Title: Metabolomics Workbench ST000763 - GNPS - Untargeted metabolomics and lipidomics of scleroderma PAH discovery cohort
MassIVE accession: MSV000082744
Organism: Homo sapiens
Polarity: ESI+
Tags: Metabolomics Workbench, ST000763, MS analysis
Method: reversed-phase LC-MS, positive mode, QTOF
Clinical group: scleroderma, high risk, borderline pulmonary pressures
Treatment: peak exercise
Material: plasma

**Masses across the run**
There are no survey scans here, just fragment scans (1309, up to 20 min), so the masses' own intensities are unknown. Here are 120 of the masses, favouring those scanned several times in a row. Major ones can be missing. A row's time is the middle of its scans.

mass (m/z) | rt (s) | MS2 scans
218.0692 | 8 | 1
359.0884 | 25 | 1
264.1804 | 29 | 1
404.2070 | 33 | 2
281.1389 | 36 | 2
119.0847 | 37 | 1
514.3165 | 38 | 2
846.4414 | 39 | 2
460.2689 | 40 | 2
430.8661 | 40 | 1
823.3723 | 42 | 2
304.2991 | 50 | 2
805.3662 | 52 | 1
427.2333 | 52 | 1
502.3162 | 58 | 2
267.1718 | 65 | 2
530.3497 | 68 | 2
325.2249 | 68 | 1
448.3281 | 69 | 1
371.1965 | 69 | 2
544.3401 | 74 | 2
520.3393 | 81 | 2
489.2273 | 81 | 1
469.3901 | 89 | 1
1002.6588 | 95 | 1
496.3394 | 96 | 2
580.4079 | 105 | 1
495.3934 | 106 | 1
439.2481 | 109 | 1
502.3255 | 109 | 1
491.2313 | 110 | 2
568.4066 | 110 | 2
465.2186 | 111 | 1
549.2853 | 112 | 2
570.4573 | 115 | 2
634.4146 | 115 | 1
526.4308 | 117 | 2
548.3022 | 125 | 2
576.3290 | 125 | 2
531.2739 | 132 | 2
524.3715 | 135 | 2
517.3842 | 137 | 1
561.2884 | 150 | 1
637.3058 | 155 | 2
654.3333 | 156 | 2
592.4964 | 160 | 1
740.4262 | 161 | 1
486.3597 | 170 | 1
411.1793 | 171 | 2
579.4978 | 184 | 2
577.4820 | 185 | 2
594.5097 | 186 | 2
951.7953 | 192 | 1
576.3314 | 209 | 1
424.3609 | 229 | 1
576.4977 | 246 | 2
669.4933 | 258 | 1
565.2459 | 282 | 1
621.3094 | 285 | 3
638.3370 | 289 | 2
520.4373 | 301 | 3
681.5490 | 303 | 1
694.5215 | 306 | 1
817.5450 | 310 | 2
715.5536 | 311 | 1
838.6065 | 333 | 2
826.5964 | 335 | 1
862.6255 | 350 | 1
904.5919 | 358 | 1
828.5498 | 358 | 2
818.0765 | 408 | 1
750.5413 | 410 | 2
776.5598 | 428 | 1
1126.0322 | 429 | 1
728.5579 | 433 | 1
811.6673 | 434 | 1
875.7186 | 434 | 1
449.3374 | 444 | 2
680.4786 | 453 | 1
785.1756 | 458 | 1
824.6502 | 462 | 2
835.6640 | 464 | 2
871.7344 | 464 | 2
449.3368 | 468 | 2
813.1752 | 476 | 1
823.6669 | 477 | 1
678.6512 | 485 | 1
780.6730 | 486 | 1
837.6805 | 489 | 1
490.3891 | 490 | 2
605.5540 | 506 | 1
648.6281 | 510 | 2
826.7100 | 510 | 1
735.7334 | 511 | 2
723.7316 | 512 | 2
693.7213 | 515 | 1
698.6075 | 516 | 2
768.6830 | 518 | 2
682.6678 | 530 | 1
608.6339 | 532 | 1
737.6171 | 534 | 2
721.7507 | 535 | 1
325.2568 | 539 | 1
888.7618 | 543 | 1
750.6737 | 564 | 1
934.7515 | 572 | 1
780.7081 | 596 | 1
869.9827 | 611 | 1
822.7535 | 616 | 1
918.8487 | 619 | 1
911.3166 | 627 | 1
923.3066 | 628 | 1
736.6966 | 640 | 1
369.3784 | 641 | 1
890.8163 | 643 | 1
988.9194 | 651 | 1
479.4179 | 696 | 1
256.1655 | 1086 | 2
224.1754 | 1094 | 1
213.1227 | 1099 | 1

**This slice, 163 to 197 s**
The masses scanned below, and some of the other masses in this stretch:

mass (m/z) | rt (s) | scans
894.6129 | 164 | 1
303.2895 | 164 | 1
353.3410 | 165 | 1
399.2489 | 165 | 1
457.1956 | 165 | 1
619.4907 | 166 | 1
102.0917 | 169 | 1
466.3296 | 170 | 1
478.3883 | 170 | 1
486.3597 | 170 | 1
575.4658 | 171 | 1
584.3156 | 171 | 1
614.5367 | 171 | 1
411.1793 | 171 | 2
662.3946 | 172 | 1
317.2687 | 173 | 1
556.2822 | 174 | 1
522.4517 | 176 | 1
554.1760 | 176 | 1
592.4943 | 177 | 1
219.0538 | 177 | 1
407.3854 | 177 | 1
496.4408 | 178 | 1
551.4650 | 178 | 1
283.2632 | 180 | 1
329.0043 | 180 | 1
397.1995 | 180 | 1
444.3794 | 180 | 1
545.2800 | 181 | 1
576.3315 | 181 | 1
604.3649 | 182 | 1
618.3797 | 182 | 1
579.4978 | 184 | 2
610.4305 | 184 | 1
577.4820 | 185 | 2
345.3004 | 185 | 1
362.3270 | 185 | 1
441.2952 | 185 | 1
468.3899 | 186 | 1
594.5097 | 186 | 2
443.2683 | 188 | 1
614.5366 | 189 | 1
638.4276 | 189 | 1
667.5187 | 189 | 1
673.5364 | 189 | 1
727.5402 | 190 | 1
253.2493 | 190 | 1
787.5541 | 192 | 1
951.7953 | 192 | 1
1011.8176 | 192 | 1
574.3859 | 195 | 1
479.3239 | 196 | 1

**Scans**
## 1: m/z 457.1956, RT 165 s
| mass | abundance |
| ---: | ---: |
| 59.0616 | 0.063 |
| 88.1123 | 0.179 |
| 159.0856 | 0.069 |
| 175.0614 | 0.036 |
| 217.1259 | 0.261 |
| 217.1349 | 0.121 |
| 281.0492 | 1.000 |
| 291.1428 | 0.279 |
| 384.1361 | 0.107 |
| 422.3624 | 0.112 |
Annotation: Low-mass fragments fit 88.1123 C5H14N+, 59.0616 C2H7N2+.

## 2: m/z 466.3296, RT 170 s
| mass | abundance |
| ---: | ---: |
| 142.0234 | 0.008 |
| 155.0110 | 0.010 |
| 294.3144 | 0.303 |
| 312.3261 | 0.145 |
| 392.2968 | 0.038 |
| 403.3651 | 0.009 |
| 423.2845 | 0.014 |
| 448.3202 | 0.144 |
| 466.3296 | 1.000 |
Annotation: C23H49NO6P+; most likely C23H48NO6P as [M+H]+. No structure assigned. Estimated probability 0.98. Class: Glycerophospholipids.
Peak assignments: m/z 294.3144 C20H40N+ | m/z 312.3261 C20H42NO+ | m/z 448.3202 C23H47NO5P+ loss of H2O | m/z 466.3296 precursor

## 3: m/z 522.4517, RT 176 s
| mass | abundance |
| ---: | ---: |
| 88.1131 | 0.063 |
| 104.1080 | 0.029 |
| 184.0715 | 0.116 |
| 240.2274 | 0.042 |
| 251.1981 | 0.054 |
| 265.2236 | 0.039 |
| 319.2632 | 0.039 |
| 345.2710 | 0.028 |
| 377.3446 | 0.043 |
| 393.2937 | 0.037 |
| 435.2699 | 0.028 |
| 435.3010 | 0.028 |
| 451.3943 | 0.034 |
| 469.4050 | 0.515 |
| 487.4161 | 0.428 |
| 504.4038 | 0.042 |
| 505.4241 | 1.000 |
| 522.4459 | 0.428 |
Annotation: Losses from the precursor: NH3 to 505.4241, H2O + NH3 to 487.4161. Ranked ion formulas (unconfirmed): C32H60NO4+, score 0.91. If C32H60NO4+: fragments: 505.4241 C32H57O4+, 487.4161 C32H55O3+, 469.4050 C32H53O2+, 377.3446 C25H45O2+.

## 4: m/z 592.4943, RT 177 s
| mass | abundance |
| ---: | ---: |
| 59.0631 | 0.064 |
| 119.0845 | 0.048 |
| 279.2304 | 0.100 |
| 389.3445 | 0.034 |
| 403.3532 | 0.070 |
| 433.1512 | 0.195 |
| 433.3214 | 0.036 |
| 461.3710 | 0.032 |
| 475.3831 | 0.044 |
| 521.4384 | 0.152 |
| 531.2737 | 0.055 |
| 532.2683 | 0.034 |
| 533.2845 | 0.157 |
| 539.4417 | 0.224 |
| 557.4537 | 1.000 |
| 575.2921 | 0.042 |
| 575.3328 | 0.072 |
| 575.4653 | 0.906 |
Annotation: Tentative composition C36H66NO5+. A better scan would help confirm this. Estimated probability 0.78.
Peak assignments: m/z 279.2304 C18H31O2+ | m/z 521.4384 C36H57O2+ | m/z 557.4537 C36H61O4+ loss of H2O + NH3 | m/z 575.4653 C36H63O5+ loss of NH3

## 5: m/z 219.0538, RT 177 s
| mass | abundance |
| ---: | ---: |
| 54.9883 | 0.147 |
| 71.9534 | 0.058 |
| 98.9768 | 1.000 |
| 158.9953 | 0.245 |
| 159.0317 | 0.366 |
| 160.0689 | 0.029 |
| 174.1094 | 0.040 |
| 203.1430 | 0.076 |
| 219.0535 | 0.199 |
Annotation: Reads as metal adduct ion. Estimated probability 0.60.

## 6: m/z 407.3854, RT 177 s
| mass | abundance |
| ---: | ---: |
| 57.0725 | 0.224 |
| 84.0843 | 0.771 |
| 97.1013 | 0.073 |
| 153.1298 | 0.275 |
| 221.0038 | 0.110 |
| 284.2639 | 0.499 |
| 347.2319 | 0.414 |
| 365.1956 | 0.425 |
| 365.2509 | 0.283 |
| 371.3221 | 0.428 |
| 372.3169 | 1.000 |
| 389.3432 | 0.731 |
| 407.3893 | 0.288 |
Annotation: Tentative composition C27H51O2+. May be an in-source fragment.

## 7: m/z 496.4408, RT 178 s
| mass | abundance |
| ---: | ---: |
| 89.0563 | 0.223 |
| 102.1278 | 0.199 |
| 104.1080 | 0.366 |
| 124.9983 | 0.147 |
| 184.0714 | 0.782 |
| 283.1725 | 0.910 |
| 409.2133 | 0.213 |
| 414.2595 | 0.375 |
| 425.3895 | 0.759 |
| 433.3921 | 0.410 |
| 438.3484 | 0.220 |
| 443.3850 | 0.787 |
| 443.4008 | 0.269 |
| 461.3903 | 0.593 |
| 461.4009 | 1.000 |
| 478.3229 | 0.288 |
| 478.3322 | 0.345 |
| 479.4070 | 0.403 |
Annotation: Low-mass fragments fit 104.1080 C5H14NO+, 102.1278 C6H16N+. Possible markers: 104.1080 (choline).

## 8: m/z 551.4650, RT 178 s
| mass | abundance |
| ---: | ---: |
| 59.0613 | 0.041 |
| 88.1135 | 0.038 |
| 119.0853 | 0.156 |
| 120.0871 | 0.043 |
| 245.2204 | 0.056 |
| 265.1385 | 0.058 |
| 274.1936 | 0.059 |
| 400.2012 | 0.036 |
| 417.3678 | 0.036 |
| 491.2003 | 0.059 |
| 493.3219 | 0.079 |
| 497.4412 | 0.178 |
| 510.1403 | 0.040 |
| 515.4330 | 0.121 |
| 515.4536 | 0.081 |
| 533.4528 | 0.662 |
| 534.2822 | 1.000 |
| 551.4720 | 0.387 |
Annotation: Tentative composition C34H63O5+. This ion alone may not settle the call.

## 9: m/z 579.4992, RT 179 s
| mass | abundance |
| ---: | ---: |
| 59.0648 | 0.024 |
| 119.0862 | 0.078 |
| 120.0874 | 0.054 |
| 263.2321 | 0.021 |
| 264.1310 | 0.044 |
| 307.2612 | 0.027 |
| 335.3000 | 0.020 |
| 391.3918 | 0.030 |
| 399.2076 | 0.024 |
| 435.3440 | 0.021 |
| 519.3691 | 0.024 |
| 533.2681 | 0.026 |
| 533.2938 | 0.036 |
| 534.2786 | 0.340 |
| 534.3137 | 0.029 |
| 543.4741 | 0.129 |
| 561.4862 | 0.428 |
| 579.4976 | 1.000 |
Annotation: Tentative composition C36H67O5+. A better scan would help confirm this.

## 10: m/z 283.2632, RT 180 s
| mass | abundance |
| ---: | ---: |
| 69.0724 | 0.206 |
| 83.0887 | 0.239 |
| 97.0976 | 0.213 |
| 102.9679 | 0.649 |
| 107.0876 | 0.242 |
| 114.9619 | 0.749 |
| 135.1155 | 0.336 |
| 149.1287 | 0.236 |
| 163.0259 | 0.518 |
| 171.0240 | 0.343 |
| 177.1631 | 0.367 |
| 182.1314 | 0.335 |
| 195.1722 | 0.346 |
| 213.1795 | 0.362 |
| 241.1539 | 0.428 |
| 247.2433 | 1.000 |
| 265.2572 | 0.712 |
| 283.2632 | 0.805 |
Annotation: The ion is C18H35O2+. Much of the strong signal is not assigned to this ion.

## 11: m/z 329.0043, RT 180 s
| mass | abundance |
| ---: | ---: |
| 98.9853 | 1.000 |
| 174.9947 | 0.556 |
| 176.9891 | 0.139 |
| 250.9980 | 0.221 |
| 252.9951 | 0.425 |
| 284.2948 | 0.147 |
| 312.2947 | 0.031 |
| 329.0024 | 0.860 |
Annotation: Tentative composition C9H19Cl3O4P+. What was isolated is the M+2 isotope of that ion.

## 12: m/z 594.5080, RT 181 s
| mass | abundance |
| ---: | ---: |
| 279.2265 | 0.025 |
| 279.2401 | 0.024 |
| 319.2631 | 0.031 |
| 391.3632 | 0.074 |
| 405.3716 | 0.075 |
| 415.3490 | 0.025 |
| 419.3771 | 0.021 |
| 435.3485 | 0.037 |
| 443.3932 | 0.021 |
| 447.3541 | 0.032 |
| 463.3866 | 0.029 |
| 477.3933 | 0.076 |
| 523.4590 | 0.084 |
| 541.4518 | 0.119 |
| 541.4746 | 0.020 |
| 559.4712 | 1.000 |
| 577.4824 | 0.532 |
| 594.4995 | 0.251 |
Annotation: C36H68NO5+; most likely C36H64O5 as [M+NH4]+. No structure assigned. Estimated probability 0.86.
Peak assignments: m/z 405.3716 C27H49O2+ | m/z 477.3933 C30H53O4+ | m/z 559.4712 C36H63O4+ loss of H2O + NH3 | m/z 577.4824 C36H65O5+ loss of NH3

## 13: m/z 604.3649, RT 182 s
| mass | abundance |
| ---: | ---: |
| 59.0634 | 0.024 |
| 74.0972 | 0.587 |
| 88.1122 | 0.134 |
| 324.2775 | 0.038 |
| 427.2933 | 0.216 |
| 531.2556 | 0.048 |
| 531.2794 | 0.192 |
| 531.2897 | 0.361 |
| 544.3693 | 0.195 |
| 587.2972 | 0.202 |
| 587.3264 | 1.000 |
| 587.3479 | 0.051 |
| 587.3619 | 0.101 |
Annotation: Low-mass fragments fit 88.1122 C5H14N+, 74.0972 C4H12N+.

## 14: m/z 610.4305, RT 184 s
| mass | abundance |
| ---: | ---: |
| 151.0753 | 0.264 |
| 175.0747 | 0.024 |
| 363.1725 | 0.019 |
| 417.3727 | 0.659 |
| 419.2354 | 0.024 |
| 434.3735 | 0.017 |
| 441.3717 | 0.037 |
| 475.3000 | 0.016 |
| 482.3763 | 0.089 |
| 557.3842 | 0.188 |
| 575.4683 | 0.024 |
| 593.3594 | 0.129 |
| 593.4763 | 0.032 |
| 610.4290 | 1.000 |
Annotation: C34H60NO8+; most likely C34H56O8 as [M+NH4]+. No structure assigned. Estimated probability 0.98. Class: Prenol lipids.
Peak assignments: m/z 151.0753 C9H11O2+ | m/z 417.3727 C28H49O2+ | m/z 441.3717 C30H49O2+ | m/z 482.3763 C32H50O3+• | m/z 557.3842 C34H53O6+ loss of 2 H2O + NH3 | m/z 610.4290 precursor
Possible structures for C34H56O8 [M+NH4]+ (probability): Cc1c(OC2OC(C(=O)O)C(O)C(O)C2O)cc2c(c1C)OC(C)(CCCC(C)CCCC(C)CCCC(C)C)CC2 (in silico) 0.19 | not listed 0.81

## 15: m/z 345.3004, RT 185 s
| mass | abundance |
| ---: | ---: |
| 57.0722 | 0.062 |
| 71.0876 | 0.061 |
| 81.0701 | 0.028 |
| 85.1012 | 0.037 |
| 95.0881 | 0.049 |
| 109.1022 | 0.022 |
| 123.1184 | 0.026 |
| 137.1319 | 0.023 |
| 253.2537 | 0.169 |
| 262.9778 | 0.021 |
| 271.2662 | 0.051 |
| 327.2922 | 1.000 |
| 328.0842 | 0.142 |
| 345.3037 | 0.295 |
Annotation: Tentatively the lipid MG 17:0 (C20H40O4, [M+H]+). Estimated probability 0.62.
Peak assignments: m/z 253.2537 C17H33O+ loss of C3H8O3 | m/z 327.2922 C20H39O3+ loss of H2O | m/z 345.3037 precursor

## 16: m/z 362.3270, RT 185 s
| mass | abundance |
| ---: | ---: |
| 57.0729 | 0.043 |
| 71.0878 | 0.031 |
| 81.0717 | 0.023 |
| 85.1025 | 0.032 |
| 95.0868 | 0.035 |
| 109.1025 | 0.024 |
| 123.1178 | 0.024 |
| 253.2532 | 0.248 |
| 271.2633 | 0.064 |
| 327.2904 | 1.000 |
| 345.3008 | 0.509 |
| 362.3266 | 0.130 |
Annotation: Comes out with scan 15, and together they fit one molecule, C20H40O4, as [M+H]+ there and [M+NH4]+ here. Likely the lipid MG 17:0 (C20H40O4, [M+NH4]+). Estimated probability 0.83.
Peak assignments: m/z 253.2532 C17H33O+ | m/z 271.2633 C17H35O2+ loss of C3H9NO2 | m/z 327.2904 C20H39O3+ loss of H2O + NH3 | m/z 345.3008 C20H41O4+ loss of NH3 | m/z 362.3266 precursor

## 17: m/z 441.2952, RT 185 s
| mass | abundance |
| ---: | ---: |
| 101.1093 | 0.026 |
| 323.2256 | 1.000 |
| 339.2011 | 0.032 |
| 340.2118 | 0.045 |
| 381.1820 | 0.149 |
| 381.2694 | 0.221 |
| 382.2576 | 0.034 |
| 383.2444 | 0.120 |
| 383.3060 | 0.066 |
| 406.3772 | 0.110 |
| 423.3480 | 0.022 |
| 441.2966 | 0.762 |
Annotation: Ranked ion formulas (unconfirmed): C23H41N2O6+, score 0.09.

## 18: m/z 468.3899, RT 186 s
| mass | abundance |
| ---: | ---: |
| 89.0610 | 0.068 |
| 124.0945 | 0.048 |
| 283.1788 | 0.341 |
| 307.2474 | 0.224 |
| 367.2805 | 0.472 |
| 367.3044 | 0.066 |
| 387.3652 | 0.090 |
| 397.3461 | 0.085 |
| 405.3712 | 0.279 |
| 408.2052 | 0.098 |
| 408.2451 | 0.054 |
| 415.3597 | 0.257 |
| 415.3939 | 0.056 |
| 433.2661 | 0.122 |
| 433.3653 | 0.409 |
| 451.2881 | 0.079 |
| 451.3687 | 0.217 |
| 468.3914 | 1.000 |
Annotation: Tentative composition C24H54NO7+. A better scan would help confirm this.

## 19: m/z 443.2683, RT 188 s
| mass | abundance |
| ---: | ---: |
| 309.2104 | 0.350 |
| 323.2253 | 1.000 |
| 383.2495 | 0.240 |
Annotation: Losses from the precursor: C2H4O2 to 383.2495. Ranked ion formulas (unconfirmed): C29H35N2O2+, score 0.18; C20H45O6P2+, score 0.09.

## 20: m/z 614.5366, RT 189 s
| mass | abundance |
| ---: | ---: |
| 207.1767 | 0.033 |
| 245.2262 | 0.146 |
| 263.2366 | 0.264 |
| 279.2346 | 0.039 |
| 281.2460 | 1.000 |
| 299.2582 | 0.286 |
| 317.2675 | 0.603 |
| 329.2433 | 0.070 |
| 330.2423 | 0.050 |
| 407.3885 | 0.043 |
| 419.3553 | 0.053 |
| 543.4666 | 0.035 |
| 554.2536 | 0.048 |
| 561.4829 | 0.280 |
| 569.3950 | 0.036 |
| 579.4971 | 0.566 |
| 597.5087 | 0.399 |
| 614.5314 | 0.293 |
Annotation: C36H72NO6+; most likely C36H68O6 as [M+NH4]+. No structure assigned. Estimated probability 0.89.
Peak assignments: m/z 245.2262 C18H29+ | m/z 263.2366 C18H31O+ | m/z 299.2582 C18H35O3+ | m/z 317.2675 C18H37O4+ | m/z 330.2423 C21H32NO2+ | m/z 407.3885 C27H51O2+ | m/z 579.4971 C36H67O5+ loss of H2O + NH3 | m/z 597.5087 C36H69O6+ loss of NH3 | m/z 614.5314 precursor

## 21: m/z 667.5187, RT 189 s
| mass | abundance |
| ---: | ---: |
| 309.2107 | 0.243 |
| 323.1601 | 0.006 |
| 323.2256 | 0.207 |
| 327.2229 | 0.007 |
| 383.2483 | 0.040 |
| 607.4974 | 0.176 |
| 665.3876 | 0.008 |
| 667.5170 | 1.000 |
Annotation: Losses from the precursor: C2H4O2 to 607.4974. Ranked ion formulas (unconfirmed): C36H77O6P2+, score 0.28.

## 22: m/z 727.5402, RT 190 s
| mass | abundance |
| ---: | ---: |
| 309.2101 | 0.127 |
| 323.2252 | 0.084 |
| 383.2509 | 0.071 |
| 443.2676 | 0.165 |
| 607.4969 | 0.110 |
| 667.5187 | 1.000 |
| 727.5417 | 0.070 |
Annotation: Losses from the precursor: C2H4O2 to 667.5187. Ranked ion formulas (unconfirmed): C40H76N2O7P+, score 0.11.

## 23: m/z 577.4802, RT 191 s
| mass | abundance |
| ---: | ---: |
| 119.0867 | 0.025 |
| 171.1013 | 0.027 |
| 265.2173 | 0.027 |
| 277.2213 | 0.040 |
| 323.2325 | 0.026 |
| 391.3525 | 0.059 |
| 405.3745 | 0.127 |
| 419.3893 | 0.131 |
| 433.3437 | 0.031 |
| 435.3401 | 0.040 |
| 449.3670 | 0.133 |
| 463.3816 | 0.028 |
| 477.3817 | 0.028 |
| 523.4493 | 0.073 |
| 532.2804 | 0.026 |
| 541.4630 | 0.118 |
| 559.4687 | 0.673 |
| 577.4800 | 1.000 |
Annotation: Elutes with scan 12, and together they fit one molecule, C36H64O5, as [M+NH4]+ there and [M+H]+ here. The ion is then C36H65O5+.

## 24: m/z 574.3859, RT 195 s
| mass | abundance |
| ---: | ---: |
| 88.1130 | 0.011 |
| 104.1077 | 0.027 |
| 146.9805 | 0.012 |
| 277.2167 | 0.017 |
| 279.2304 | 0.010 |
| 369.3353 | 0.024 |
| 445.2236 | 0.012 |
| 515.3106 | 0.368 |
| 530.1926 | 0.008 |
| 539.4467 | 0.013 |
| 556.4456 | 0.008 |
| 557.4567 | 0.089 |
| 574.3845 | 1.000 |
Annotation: C28H58NNaO7P+; most likely C28H58NO7P as [M+Na]+. No structure assigned. Estimated probability 0.85.
Peak assignments: m/z 104.1077 C5H14NO+ | m/z 277.2167 C18H29O2+ | m/z 369.3353 C23H45O3+ | m/z 515.3106 C25H49NaO7P+ loss of C3H9N | m/z 574.3845 precursor

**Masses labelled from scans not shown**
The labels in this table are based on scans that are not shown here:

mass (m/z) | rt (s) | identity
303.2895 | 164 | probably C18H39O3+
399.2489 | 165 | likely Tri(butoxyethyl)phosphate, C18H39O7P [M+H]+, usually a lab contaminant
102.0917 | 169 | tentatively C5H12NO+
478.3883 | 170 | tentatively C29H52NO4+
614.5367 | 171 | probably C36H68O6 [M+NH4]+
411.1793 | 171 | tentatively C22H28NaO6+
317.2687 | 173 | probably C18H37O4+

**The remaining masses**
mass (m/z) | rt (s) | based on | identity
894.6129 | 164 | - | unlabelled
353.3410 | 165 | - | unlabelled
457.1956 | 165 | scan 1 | unlabelled
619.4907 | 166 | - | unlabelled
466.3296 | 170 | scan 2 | probably C23H48NO6P [M+H]+
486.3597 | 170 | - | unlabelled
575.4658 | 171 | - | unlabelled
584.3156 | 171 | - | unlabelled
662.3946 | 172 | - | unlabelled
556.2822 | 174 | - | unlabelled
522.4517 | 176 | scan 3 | unlabelled
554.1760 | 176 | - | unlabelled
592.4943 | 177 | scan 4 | tentatively C36H66NO5+
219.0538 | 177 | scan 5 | probably a metal adduct ion
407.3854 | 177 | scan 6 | tentatively C27H51O2+
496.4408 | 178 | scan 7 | unlabelled
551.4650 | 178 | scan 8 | tentatively C34H63O5+
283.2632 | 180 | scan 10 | probably C18H35O2+ (the spectrum may be mixed)
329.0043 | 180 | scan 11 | perhaps an isotope peak of C9H19Cl3O4P+
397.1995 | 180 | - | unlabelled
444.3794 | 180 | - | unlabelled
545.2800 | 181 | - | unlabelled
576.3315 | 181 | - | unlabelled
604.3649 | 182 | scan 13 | unlabelled
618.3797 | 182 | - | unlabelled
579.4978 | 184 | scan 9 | tentatively C36H67O5+
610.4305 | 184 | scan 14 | probably C34H56O8 [M+NH4]+
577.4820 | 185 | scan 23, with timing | probably [M+H]+ of the molecule that gives 594.5097 (C36H64O5)
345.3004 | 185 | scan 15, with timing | probably [M+H]+ of the molecule that gives 362.3270 (likely MG 17:0)
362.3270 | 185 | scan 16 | likely MG 17:0, C20H40O4 [M+NH4]+
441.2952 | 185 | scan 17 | unlabelled
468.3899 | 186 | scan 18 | tentatively C24H54NO7+
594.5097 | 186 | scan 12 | probably C36H64O5 [M+NH4]+
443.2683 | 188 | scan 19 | unlabelled
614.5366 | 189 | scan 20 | probably C36H68O6 [M+NH4]+
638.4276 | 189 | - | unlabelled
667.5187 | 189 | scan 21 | unlabelled
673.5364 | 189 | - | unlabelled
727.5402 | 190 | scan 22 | unlabelled
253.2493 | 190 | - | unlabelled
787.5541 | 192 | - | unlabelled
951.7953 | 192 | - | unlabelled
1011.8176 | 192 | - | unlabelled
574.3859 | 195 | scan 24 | probably C28H58NO7P [M+Na]+
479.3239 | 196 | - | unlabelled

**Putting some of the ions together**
- At 185 s, 2 masses probably come from one molecule, likely MG 17:0 (C20H40O4): 362.3270 [M+NH4]+ and 345.3004 [M+H]+.
- At 186 s, 2 masses probably come from one molecule, C36H64O5: 594.5097 [M+NH4]+ and 577.4820 [M+H]+.